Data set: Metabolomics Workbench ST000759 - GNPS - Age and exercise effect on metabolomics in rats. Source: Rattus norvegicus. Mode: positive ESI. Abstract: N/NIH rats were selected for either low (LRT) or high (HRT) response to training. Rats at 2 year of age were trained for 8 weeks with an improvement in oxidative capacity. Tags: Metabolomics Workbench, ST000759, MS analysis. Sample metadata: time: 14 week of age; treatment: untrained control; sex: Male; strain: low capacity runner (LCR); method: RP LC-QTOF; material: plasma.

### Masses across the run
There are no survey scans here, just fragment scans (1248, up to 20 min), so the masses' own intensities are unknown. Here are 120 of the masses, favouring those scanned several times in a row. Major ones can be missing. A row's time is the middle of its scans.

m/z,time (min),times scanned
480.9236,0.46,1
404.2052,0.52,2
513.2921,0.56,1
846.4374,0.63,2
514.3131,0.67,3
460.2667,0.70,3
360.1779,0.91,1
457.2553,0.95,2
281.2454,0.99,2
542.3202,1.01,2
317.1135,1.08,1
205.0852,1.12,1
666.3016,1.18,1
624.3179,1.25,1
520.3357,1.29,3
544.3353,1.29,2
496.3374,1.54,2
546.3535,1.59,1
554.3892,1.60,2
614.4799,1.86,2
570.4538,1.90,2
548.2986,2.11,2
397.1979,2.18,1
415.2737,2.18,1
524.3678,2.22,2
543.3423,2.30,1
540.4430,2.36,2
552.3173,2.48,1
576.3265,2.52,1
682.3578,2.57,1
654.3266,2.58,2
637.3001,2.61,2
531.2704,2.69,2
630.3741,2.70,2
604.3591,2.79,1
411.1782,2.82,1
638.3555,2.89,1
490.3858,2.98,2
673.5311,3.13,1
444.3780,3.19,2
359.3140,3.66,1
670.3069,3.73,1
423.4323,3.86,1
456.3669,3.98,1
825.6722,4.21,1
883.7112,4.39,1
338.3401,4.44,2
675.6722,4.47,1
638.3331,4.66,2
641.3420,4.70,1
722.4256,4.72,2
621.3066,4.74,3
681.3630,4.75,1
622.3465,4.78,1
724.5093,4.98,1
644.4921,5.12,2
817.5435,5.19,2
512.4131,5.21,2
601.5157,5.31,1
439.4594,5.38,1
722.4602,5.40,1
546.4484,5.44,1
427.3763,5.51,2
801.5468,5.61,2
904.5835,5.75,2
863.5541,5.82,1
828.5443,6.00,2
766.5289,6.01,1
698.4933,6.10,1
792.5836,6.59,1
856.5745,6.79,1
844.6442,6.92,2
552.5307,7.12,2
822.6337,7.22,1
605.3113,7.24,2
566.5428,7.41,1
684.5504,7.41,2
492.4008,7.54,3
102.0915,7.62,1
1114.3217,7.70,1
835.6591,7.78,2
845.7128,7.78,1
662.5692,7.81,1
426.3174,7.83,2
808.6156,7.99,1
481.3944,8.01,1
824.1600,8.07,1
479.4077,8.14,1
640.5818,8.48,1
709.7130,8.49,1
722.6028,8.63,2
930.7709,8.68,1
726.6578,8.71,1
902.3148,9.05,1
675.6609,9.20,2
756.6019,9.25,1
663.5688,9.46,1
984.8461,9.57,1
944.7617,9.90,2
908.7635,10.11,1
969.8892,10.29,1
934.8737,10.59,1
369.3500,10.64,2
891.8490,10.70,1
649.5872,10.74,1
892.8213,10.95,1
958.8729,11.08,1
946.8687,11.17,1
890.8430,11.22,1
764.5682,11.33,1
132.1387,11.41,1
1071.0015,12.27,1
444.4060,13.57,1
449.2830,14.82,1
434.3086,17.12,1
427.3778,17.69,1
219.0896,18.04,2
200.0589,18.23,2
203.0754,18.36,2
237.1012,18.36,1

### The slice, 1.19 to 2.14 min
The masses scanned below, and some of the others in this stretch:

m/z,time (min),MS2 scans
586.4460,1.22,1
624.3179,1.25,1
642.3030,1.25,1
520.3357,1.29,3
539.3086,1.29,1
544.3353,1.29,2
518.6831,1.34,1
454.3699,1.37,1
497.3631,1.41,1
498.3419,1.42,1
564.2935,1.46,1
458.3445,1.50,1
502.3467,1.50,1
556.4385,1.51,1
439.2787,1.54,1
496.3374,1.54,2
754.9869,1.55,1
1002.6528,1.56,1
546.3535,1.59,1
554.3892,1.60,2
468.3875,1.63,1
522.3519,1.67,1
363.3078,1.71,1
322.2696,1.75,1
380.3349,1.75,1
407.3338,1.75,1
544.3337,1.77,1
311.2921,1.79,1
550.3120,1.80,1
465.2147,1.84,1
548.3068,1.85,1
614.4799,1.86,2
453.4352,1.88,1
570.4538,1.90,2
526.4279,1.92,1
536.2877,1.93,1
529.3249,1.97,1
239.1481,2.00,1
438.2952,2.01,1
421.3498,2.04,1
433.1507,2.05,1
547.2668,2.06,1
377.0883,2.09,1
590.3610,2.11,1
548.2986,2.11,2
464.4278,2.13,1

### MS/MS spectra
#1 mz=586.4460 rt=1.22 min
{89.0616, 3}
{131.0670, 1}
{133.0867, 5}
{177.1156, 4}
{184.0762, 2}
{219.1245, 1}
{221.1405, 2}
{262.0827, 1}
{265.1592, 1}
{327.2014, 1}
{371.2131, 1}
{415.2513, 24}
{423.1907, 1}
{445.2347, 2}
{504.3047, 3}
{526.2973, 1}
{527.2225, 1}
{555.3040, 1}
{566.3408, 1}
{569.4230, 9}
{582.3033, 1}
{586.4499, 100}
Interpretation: Tentative composition C29H64NO10+. A better scan would help confirm this.

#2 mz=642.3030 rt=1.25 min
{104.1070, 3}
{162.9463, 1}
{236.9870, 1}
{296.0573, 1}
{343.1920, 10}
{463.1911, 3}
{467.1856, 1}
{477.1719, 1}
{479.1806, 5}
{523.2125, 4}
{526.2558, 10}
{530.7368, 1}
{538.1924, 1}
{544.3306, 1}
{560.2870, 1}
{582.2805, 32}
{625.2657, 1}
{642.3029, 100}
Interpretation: Tentative composition C38H44NO8+. This ion alone may not settle the call.

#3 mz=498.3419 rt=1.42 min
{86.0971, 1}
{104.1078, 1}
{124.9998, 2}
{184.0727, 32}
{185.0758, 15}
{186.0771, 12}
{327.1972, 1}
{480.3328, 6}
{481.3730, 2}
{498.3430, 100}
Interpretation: Tentative composition C24H51NO7P+. The selected precursor is its M+2 isotope peak.

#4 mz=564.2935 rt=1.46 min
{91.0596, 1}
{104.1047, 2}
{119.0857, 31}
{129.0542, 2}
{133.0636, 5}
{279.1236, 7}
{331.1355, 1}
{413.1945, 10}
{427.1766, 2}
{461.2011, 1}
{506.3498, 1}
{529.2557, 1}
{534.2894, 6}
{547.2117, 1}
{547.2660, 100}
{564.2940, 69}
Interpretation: By mass alone: 119.0857 C9H11+. No confident formula. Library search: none.

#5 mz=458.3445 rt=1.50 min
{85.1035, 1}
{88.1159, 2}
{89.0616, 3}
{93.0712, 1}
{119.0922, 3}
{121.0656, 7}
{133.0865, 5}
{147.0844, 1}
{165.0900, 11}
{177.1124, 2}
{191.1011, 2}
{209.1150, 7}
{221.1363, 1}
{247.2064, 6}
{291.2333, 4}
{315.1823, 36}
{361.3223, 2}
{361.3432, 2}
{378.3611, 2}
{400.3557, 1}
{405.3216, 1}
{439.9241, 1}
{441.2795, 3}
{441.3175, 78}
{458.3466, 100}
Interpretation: Tentative composition C25H48NO6+. The call may need more than this one scan.

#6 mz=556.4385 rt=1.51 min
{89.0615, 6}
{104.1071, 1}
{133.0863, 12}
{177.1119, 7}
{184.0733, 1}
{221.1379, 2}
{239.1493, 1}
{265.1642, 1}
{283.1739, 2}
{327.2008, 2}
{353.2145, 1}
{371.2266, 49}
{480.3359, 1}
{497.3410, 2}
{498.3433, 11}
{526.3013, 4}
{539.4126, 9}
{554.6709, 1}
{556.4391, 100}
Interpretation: [M+NH4]+ of C28H58O9; probably Octaethylene glycol monododecyl ether, CCCCCCCCCCCCOCCOCCOCCOCCOCCOCCOCCOCCO or a near isomer. Likely class: Organooxygen compounds.
Fragment ions:
- m/z 133.0863 C6H13O3+
- m/z 177.1119 C8H17O4+
- m/z 327.2008 C14H31O8+
- m/z 371.2266 C16H35O9+
- m/z 539.4126 C28H59O9+
- m/z 556.4391 C28H62NO9+ (precursor)

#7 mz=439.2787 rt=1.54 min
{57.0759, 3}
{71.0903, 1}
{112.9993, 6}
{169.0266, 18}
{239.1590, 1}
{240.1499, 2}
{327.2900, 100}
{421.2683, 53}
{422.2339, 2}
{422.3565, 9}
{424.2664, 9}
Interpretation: Ion C21H44O7P+, likely [M+H]+ of C21H43O7P; structure open.
Fragment ions:
- m/z 112.9993 CH6O4P+
- m/z 169.0266 C4H10O5P+
- m/z 327.2900 C20H39O3+
Possible structures for C21H43O7P [M+H]+ (probability):
- 17% CCCCCCCCCCCCCCCCC(=O)OCC(O)COP(=O)(O)OC (in silico)
- 83% not listed

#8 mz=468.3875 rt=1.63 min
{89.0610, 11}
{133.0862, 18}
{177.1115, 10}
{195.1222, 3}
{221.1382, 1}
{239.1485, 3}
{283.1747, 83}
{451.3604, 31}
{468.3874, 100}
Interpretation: [M+NH4]+ of C24H50O7; a weak lead is Hexaethylene glycol monododecyl ether, CCCCCCCCCCCCOCCOCCOCCOCCOCCOCCO or something close to it.
Fragment ions:
- m/z 283.1747 C12H27O7+
- m/z 468.3874 C24H54NO7+ (precursor)
Possible structures for C24H50O7 [M+NH4]+ (probability):
- 27% Hexaethylene glycol monododecyl ether, CCCCCCCCCCCCOCCOCCOCCOCCOCCOCCO
- 4% CCCCCCCCCCC(C)OCCOCCOCCOCCOCCOCCO (in silico)
- 3% CCCCCCCC(CCCC)OCCOCCOCCOCCOCCOCCO
- 66% not listed

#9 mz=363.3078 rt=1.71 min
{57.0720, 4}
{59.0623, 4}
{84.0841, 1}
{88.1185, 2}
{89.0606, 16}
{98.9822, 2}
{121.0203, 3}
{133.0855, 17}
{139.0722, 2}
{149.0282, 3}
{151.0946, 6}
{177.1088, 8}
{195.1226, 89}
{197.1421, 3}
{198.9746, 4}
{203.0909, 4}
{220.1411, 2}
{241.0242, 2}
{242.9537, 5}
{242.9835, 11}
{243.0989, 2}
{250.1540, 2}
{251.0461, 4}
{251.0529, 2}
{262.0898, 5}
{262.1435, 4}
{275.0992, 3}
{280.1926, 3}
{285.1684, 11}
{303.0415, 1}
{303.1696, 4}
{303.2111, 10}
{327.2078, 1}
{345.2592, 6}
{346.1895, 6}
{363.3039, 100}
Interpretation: By mass alone: 89.0606 C4H9O2+. Possible markers: 89.0606 (polyethylene glycol unit). Candidate ion formulas, none certain: C20H43O5+, score 0.20. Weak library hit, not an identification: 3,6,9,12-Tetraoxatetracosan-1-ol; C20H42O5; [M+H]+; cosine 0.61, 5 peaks.

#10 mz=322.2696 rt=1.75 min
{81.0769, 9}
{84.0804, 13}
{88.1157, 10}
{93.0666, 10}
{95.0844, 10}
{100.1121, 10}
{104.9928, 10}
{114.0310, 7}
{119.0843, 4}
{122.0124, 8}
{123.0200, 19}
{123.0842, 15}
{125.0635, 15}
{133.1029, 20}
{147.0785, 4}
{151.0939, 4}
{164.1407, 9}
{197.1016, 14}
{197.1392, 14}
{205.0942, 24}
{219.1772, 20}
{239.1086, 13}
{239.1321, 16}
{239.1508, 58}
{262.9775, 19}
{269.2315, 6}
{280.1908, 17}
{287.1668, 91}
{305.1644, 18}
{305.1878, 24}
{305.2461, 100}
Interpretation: Precursor loses NH3 to 305.2461. By mass alone: 100.1121 C6H14N+, 84.0804 C5H10N+. No confident formula. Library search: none.

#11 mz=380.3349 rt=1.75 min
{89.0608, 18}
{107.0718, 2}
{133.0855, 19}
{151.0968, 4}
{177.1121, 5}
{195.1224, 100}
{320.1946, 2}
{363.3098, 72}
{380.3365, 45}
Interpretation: [M+NH4]+ of C20H42O5; probably 3,6,9,12-Tetraoxatetracosan-1-ol, CCCCCCCCCCCCOCCOCCOCCOCCO or a near isomer.
Fragment ions:
- m/z 151.0968 C6H15O4+
- m/z 195.1224 C8H19O5+
- m/z 363.3098 C20H43O5+
- m/z 380.3365 C20H46NO5+ (precursor)

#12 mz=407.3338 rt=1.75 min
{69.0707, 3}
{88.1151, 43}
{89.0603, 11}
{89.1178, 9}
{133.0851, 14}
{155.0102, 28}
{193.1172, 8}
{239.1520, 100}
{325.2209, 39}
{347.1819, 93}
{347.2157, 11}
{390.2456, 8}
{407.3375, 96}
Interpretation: The ion is C22H47O6+. A better scan would help confirm this.

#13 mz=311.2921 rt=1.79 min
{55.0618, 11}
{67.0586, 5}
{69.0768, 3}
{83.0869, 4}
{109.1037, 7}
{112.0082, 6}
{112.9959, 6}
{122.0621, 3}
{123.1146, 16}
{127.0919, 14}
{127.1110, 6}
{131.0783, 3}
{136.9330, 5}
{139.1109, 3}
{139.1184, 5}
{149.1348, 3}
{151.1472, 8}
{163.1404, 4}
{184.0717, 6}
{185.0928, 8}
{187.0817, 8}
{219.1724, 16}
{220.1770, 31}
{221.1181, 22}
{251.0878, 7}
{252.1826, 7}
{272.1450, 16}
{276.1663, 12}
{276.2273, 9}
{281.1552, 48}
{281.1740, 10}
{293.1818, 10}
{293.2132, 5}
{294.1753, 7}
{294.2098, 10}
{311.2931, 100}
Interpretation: Tentative composition C20H39O2+.

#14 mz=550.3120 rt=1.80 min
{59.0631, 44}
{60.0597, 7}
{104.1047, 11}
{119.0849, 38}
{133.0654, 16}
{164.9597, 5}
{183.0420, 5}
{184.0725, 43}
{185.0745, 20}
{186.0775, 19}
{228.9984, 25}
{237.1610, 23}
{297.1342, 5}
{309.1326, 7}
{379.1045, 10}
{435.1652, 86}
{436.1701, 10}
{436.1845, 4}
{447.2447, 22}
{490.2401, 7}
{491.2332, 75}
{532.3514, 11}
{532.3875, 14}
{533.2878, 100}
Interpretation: Precursor loses NH3 to 533.2878. By mass alone: 119.0849 C9H11+. No confident formula. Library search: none.

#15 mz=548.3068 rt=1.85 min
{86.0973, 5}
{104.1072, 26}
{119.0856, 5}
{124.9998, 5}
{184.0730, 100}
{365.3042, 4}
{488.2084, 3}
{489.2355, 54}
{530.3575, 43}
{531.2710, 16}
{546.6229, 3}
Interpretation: Precursor loses C3H9N to 489.2355. By mass alone: 119.0856 C9H11+, 104.1072 C5H14NO+. Possible markers: 104.1072 (choline). No confident formula. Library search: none.

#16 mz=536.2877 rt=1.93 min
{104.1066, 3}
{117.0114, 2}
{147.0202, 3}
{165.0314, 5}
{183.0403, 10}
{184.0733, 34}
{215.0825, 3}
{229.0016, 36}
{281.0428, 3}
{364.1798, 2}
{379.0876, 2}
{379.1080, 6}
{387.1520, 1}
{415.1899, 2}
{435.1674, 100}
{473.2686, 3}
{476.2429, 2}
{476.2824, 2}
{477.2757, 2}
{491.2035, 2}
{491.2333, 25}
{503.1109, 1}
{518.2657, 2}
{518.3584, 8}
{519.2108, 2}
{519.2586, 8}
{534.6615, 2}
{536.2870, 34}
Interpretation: Precursor loses C2H7N to 491.2333. No confident formula. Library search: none.

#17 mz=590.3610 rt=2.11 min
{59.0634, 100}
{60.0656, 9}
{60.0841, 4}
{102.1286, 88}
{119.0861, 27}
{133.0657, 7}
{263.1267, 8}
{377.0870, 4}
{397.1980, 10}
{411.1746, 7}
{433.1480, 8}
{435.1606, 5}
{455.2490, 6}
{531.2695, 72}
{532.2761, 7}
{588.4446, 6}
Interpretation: By mass alone: 119.0861 C9H11+, 102.1286 C6H16N+. No confident formula. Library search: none.

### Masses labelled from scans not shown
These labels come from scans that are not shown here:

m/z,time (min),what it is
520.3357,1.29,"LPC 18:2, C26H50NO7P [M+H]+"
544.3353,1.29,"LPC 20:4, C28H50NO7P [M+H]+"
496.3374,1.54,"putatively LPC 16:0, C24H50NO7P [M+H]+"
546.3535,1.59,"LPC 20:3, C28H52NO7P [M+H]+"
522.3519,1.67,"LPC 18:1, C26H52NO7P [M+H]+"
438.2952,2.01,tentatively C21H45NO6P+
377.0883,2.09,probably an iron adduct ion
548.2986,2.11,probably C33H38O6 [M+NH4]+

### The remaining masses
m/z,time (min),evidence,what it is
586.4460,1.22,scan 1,tentatively C29H64NO10+
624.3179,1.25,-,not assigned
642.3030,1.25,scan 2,tentatively C38H44NO8+
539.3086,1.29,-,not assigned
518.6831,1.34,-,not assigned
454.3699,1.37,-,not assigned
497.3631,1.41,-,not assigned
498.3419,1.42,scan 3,perhaps an isotope peak of C24H51NO7P+
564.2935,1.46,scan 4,not assigned
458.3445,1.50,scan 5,tentatively C25H48NO6+
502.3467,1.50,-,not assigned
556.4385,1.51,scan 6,"likely Octaethylene glycol monododecyl ether or an isomer, C28H58O9 [M+NH4]+, usually a lab contaminant"
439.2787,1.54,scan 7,probably C21H43O7P [M+H]+
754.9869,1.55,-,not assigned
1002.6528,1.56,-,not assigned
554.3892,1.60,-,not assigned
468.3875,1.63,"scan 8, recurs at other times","tentatively Hexaethylene glycol monododecyl ether or an isomer, C24H50O7 [M+NH4]+, usually a lab contaminant (perhaps background, or a peak's tail)"
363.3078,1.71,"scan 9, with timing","probably [M+H]+ of the molecule that gives 380.3349 (likely 3,6,9,12-Tetraoxatetracosan-1-ol or an isomer), usually a lab contaminant"
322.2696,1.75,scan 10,not assigned
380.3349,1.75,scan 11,"likely 3,6,9,12-Tetraoxatetracosan-1-ol or an isomer, C20H42O5 [M+NH4]+, usually a lab contaminant"
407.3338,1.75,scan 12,probably C22H47O6+
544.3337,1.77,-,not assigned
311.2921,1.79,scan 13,tentatively C20H39O2+
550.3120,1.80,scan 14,not assigned
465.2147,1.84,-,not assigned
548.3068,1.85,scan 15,not assigned
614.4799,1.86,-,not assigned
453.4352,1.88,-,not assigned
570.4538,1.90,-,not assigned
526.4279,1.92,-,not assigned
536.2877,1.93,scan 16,not assigned
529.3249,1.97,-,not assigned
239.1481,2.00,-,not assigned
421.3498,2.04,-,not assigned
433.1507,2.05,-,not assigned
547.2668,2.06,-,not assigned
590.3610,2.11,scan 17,not assigned
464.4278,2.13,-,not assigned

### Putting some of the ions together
- At 1.75 min, 2 masses probably come from one molecule, likely 3,6,9,12-Tetraoxatetracosan-1-ol or an isomer (C20H42O5), usually a lab contaminant: 380.3349 [M+NH4]+ and 363.3078 [M+H]+.